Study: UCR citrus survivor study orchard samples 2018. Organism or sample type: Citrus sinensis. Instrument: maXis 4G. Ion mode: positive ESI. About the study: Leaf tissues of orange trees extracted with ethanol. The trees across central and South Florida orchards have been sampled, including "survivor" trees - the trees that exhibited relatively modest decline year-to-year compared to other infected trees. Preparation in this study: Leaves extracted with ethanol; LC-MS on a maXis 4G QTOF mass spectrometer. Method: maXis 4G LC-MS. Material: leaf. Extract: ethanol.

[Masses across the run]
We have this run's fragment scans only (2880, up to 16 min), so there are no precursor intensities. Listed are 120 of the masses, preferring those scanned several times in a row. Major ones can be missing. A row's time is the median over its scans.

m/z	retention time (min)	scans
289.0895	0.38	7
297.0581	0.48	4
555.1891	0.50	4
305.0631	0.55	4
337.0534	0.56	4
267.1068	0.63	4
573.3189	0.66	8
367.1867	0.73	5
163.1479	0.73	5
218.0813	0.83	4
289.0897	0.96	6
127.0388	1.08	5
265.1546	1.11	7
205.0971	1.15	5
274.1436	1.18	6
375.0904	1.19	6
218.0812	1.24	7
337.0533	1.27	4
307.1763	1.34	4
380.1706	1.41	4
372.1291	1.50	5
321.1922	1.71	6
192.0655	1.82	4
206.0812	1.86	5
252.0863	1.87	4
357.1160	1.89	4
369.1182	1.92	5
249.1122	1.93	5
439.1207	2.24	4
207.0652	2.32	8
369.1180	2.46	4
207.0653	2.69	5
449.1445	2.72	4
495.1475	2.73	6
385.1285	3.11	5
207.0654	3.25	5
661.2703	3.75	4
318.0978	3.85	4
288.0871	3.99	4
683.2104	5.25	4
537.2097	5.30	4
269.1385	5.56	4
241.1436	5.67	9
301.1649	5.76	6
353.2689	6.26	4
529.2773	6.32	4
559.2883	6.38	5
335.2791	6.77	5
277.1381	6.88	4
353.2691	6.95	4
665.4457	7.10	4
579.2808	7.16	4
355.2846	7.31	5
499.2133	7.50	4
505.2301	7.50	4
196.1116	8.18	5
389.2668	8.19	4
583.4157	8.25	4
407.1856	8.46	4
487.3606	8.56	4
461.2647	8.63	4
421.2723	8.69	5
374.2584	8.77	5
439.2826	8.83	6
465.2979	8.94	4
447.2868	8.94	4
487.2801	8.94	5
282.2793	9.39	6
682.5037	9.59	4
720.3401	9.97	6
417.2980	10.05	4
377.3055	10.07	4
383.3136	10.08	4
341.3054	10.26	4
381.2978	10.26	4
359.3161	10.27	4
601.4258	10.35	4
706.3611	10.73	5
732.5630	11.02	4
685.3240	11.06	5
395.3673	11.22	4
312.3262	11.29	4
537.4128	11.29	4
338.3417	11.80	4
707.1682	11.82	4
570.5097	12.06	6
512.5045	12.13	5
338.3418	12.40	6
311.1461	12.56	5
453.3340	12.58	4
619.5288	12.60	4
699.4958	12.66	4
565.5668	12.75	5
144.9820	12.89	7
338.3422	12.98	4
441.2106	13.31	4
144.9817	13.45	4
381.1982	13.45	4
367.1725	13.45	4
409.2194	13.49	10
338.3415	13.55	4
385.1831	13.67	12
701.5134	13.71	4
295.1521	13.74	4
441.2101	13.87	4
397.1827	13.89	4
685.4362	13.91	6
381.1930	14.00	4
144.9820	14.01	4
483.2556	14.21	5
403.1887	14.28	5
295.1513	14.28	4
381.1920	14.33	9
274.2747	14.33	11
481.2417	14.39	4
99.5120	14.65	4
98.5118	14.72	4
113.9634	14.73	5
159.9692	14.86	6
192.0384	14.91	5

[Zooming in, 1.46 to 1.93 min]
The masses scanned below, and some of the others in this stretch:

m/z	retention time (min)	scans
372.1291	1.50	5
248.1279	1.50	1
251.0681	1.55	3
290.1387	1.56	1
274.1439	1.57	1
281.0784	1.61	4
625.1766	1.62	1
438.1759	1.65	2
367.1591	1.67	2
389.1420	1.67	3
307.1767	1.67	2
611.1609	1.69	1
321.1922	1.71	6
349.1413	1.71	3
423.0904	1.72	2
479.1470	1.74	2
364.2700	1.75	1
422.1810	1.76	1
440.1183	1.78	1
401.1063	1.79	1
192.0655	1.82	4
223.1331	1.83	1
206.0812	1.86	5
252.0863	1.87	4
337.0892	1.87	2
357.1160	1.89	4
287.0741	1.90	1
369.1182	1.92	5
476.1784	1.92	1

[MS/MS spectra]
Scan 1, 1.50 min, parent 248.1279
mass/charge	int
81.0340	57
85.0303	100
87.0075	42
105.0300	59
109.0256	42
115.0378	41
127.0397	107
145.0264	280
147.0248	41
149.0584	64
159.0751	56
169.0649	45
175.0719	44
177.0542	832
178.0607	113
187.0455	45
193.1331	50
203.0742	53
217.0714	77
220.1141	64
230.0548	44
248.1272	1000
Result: Tentative composition C14H18NO3+.
Assigned peaks:
  81.0340 C5H5O+
  87.0075 C3H3O3+
  127.0397 C6H7O3+
  169.0649 C12H9O+
  177.0542 C10H9O3+
  248.1272 C14H18NO3+ precursor

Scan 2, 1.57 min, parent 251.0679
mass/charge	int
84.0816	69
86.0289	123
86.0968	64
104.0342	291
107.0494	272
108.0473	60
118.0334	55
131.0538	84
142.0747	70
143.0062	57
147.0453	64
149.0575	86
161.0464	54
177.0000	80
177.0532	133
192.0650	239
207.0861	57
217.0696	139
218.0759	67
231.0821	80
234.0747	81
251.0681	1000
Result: Low-mass fragments fit 107.0494 C7H7O+, 104.0342 C3H6NO3+. No confident formula. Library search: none.

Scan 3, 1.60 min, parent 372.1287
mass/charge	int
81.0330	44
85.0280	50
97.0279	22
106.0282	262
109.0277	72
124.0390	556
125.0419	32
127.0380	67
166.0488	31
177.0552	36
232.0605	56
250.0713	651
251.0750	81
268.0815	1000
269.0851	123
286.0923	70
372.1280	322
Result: C16H22NO9+; most likely C16H21NO9 as [M+H]+. No structure assigned.
Assigned peaks:
  81.0330 C5H5O+
  85.0280 C4H5O2+
  106.0282 C6H4NO+
  109.0277 C6H5O2+
  124.0390 C6H6NO2+
  127.0380 C6H7O3+
  250.0713 C12H12NO5+
  268.0815 C12H14NO6+
  286.0923 C12H16NO7+
  372.1280 C16H22NO9+ precursor
Ranked candidates for C16H21NO9 [M+H]+:
  CC(C)(OC1OC(COC(=O)c2cccnc2)C(O)C(O)C1O)C(=O)O (in silico) 13%
  other 87%

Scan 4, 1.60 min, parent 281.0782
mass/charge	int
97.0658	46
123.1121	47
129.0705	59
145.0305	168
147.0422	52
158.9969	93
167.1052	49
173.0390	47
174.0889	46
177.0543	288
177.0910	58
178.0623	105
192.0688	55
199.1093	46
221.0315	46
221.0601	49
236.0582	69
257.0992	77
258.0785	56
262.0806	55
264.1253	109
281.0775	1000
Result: Tentative composition C15H14NaO4+.

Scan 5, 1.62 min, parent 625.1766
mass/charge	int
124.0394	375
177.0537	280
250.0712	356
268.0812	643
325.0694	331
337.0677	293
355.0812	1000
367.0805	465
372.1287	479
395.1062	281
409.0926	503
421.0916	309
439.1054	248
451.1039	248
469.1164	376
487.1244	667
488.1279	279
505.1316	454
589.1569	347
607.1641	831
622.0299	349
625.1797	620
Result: The ion is C28H33O16+.

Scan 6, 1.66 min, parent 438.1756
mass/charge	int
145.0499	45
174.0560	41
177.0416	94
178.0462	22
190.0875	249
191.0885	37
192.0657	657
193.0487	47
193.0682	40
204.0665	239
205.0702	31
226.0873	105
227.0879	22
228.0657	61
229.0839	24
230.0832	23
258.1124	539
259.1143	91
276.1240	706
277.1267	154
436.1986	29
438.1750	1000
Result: C21H28NO9+; most likely C21H27NO9 as [M+H]+. No structure assigned.
Assigned peaks:
  145.0499 C6H9O4+
  177.0416 C9H7NO3+•
  192.0657 C10H10NO3+
  193.0487 C10H9O4+
  228.0657 C13H10NO3+
  258.1124 C15H16NO3+
  276.1240 C15H18NO4+
  438.1750 C21H28NO9+ precursor

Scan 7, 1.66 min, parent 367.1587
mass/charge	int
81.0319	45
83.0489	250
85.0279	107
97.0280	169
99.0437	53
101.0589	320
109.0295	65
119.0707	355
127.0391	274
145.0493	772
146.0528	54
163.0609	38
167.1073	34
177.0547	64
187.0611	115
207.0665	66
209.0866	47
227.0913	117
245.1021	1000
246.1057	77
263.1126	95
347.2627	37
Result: C15H27O10+; most likely C15H26O10 as [M+H]+. No structure assigned. Likely class: Saccharolipids.
Assigned peaks:
  83.0489 C5H7O+
  85.0279 C4H5O2+
  97.0280 C5H5O2+
  99.0437 C5H7O2+
  101.0589 C5H9O2+
  119.0707 C5H11O3+
  127.0391 C6H7O3+
  145.0493 C6H9O4+
  177.0547 C10H9O3+
  245.1021 C11H17O6+
  263.1126 C11H19O7+

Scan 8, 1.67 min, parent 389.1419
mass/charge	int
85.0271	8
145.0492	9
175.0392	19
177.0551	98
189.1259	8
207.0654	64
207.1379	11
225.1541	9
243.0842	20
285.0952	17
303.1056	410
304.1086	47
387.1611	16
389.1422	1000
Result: Comes out with scan 7, and the two masses fit one molecule, C15H26O10, as [M+H]+ there and [M+Na]+ here. So this ion is probably C15H26NaO10+.
Assigned peaks:
  175.0392 C10H7O3+
  177.0551 C10H9O3+
  207.0654 C11H11O4+
  243.0842 C9H16NaO6+
  285.0952 C11H18NaO7+
  303.1056 C11H20NaO8+
  389.1422 C15H26NaO10+ precursor

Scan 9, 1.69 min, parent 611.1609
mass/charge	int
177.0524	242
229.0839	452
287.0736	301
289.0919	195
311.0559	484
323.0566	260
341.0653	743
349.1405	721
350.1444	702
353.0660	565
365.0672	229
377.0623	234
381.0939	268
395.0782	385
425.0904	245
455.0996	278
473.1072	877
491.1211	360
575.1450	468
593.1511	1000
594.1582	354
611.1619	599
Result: The ion is C27H31O16+.

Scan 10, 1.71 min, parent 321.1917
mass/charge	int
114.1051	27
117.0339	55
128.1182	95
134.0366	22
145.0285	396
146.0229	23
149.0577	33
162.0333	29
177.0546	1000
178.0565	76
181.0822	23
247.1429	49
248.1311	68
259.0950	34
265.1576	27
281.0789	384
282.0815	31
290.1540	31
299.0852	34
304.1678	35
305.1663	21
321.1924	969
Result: C16H25N4O3+; most likely C16H24N4O3 as [M+H]+. No structure assigned. Likely class: Cinnamic acids and derivatives.
Assigned peaks:
  117.0339 C8H5O+
  128.1182 C6H14N3+
  145.0285 C9H5O2+
  177.0546 C10H9O3+
  247.1429 C14H19N2O2+
  321.1924 C16H25N4O3+ precursor
Ranked candidates for C16H24N4O3 [M+H]+:
  CN=C(N)NCCCCNC(=O)C=Cc1ccc(O)c(OC)c1 (in silico) 20%
  other 80%

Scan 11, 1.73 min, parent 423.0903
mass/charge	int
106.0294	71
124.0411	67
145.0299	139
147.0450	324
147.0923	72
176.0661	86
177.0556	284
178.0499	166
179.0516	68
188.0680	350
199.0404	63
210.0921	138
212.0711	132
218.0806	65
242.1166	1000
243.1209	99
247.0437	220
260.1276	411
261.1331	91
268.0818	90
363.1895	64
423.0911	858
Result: The ion is C17H20NaO11+. A better scan would help confirm this.

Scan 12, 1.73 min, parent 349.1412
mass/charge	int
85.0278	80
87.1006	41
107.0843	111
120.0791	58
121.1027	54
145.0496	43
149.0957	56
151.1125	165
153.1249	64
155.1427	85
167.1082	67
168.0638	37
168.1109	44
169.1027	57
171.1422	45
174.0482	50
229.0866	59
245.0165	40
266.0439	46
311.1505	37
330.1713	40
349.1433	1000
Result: Low-mass fragments fit 145.0496 C6H9O4+, 85.0278 C4H5O2+. No confident formula. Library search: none.

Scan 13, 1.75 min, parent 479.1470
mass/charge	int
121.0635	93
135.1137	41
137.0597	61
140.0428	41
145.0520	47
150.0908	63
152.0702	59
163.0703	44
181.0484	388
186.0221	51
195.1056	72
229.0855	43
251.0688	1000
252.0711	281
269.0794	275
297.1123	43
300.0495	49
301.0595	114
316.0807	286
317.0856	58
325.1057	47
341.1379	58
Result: Tentative composition C28H24NaO6+.
Assigned peaks:
  137.0597 C8H9O2+
  229.0855 C14H13O3+
  251.0688 C14H12NaO3+
  269.0794 C14H14NaO4+
  297.1123 C18H17O4+
  341.1379 C20H21O5+

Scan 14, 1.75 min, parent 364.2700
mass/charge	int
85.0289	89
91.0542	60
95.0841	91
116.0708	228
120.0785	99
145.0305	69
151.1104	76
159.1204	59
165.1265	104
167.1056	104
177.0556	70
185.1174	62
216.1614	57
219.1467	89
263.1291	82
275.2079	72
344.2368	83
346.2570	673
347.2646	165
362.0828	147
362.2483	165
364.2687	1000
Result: The ion is C18H38NO6+. A better scan would help confirm this.

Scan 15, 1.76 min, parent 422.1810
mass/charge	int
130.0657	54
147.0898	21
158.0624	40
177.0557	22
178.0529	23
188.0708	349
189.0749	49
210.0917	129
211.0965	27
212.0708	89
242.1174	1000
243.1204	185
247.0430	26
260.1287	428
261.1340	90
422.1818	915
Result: C21H28NO8+; most likely C21H27NO8 as [M+H]+. No structure assigned. Likely class: Quinolines and derivatives.
Assigned peaks:
  130.0657 C9H8N+
  188.0708 C11H10NO2+
  210.0917 C14H12NO+
  212.0708 C13H10NO2+
  242.1174 C15H16NO2+
  260.1287 C15H18NO3+
  422.1818 C21H28NO8+ precursor
Ranked candidates for C21H27NO8 [M+H]+:
  COc1c2c(nc3ccccc13)OC(C)(C)C(OC1OC(CO)C(O)C(O)C1O)C2 (in silico) 12%
  other 88%

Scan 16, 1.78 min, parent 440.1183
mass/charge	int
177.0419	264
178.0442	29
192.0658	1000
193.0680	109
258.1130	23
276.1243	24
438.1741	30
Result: C19H22NO11+; most likely C19H21NO11 as [M+H]+. No structure assigned.
Assigned peaks:
  177.0419 C9H7NO3+•
  192.0658 C10H10NO3+

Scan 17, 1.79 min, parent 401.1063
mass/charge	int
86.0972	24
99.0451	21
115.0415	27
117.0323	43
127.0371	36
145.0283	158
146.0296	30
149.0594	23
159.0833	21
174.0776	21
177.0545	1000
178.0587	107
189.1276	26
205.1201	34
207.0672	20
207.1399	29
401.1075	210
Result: No confident formula. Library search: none.

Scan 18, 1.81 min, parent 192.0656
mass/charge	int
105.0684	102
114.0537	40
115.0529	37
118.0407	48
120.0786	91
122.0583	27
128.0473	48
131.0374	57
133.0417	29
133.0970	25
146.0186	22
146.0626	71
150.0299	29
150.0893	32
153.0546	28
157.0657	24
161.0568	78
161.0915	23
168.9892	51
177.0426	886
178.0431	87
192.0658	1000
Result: C10H10NO3+; most likely C10H9NO3 as [M+H]+. No structure assigned.
Assigned peaks:
  177.0426 C9H7NO3+•
  192.0658 C10H10NO3+ precursor
Ranked candidates for C10H9NO3 [M+H]+:
  7-hydroxy-6-methoxy-1H-quinolin-2-one, COc1cc2ccc(O)nc2cc1O 8%
  4-hydroxy-8-methoxy-1H-quinolin-2-one, COc1cccc2c(O)cc(=O)[nH]c12 5%
  other 87%

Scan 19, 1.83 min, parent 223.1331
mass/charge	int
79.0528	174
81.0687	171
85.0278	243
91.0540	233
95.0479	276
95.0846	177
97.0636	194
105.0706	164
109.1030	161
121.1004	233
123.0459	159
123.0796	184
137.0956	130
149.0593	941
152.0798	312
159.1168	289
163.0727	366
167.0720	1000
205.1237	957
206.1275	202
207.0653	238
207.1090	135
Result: The ion is C13H19O3+.

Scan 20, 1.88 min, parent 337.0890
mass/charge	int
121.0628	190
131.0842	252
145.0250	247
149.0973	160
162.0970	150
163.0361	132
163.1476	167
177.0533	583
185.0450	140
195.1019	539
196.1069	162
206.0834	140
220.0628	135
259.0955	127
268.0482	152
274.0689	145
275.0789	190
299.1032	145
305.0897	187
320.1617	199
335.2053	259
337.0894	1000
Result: Tentative composition C14H18NaO8+. A better scan would help confirm this.

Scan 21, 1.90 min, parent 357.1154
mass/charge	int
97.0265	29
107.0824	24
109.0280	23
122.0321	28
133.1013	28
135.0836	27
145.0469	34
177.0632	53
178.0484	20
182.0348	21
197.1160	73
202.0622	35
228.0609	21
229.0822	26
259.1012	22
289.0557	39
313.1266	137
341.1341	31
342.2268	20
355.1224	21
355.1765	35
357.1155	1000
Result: Tentative composition C14H22NaO9+. A better scan would help confirm this.

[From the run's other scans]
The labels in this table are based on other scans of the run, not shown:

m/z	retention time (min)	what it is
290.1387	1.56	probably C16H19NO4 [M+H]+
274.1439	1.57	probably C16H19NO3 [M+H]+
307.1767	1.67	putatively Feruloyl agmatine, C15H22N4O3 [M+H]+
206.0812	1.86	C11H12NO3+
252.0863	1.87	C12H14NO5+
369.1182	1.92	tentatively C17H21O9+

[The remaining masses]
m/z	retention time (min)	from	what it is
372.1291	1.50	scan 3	probably C16H21NO9 [M+H]+
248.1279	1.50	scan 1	tentatively C14H18NO3+
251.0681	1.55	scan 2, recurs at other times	no label (perhaps background, or a peak's tail)
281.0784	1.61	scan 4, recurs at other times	tentatively C15H14NaO4+ (perhaps background, or a peak's tail)
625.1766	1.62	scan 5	probably C28H33O16+
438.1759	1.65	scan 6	probably C21H27NO9 [M+H]+
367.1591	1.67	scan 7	probably C15H26O10 [M+H]+
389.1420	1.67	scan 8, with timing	probably [M+Na]+ of the molecule that gives 367.1591 (C15H26O10)
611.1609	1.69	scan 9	probably C27H31O16+
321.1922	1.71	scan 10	probably C16H24N4O3 [M+H]+
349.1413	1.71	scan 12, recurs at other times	no label (perhaps background, or a peak's tail)
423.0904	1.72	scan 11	probably C17H20NaO11+
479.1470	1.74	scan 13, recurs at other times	tentatively C28H24NaO6+ (perhaps background, or a peak's tail)
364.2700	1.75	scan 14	probably C18H38NO6+
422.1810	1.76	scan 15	probably C21H27NO8 [M+H]+
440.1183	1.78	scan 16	probably C19H21NO11 [M+H]+
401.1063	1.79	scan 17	no label
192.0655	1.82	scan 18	probably C10H9NO3 [M+H]+
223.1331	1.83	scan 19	probably C13H19O3+
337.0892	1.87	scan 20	tentatively C14H18NaO8+
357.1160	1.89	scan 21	tentatively C14H22NaO9+
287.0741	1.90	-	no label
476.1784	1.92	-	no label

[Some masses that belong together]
- At 1.67 min, 2 masses probably come from one molecule, C15H26O10: 367.1591 [M+H]+ and 389.1420 [M+Na]+.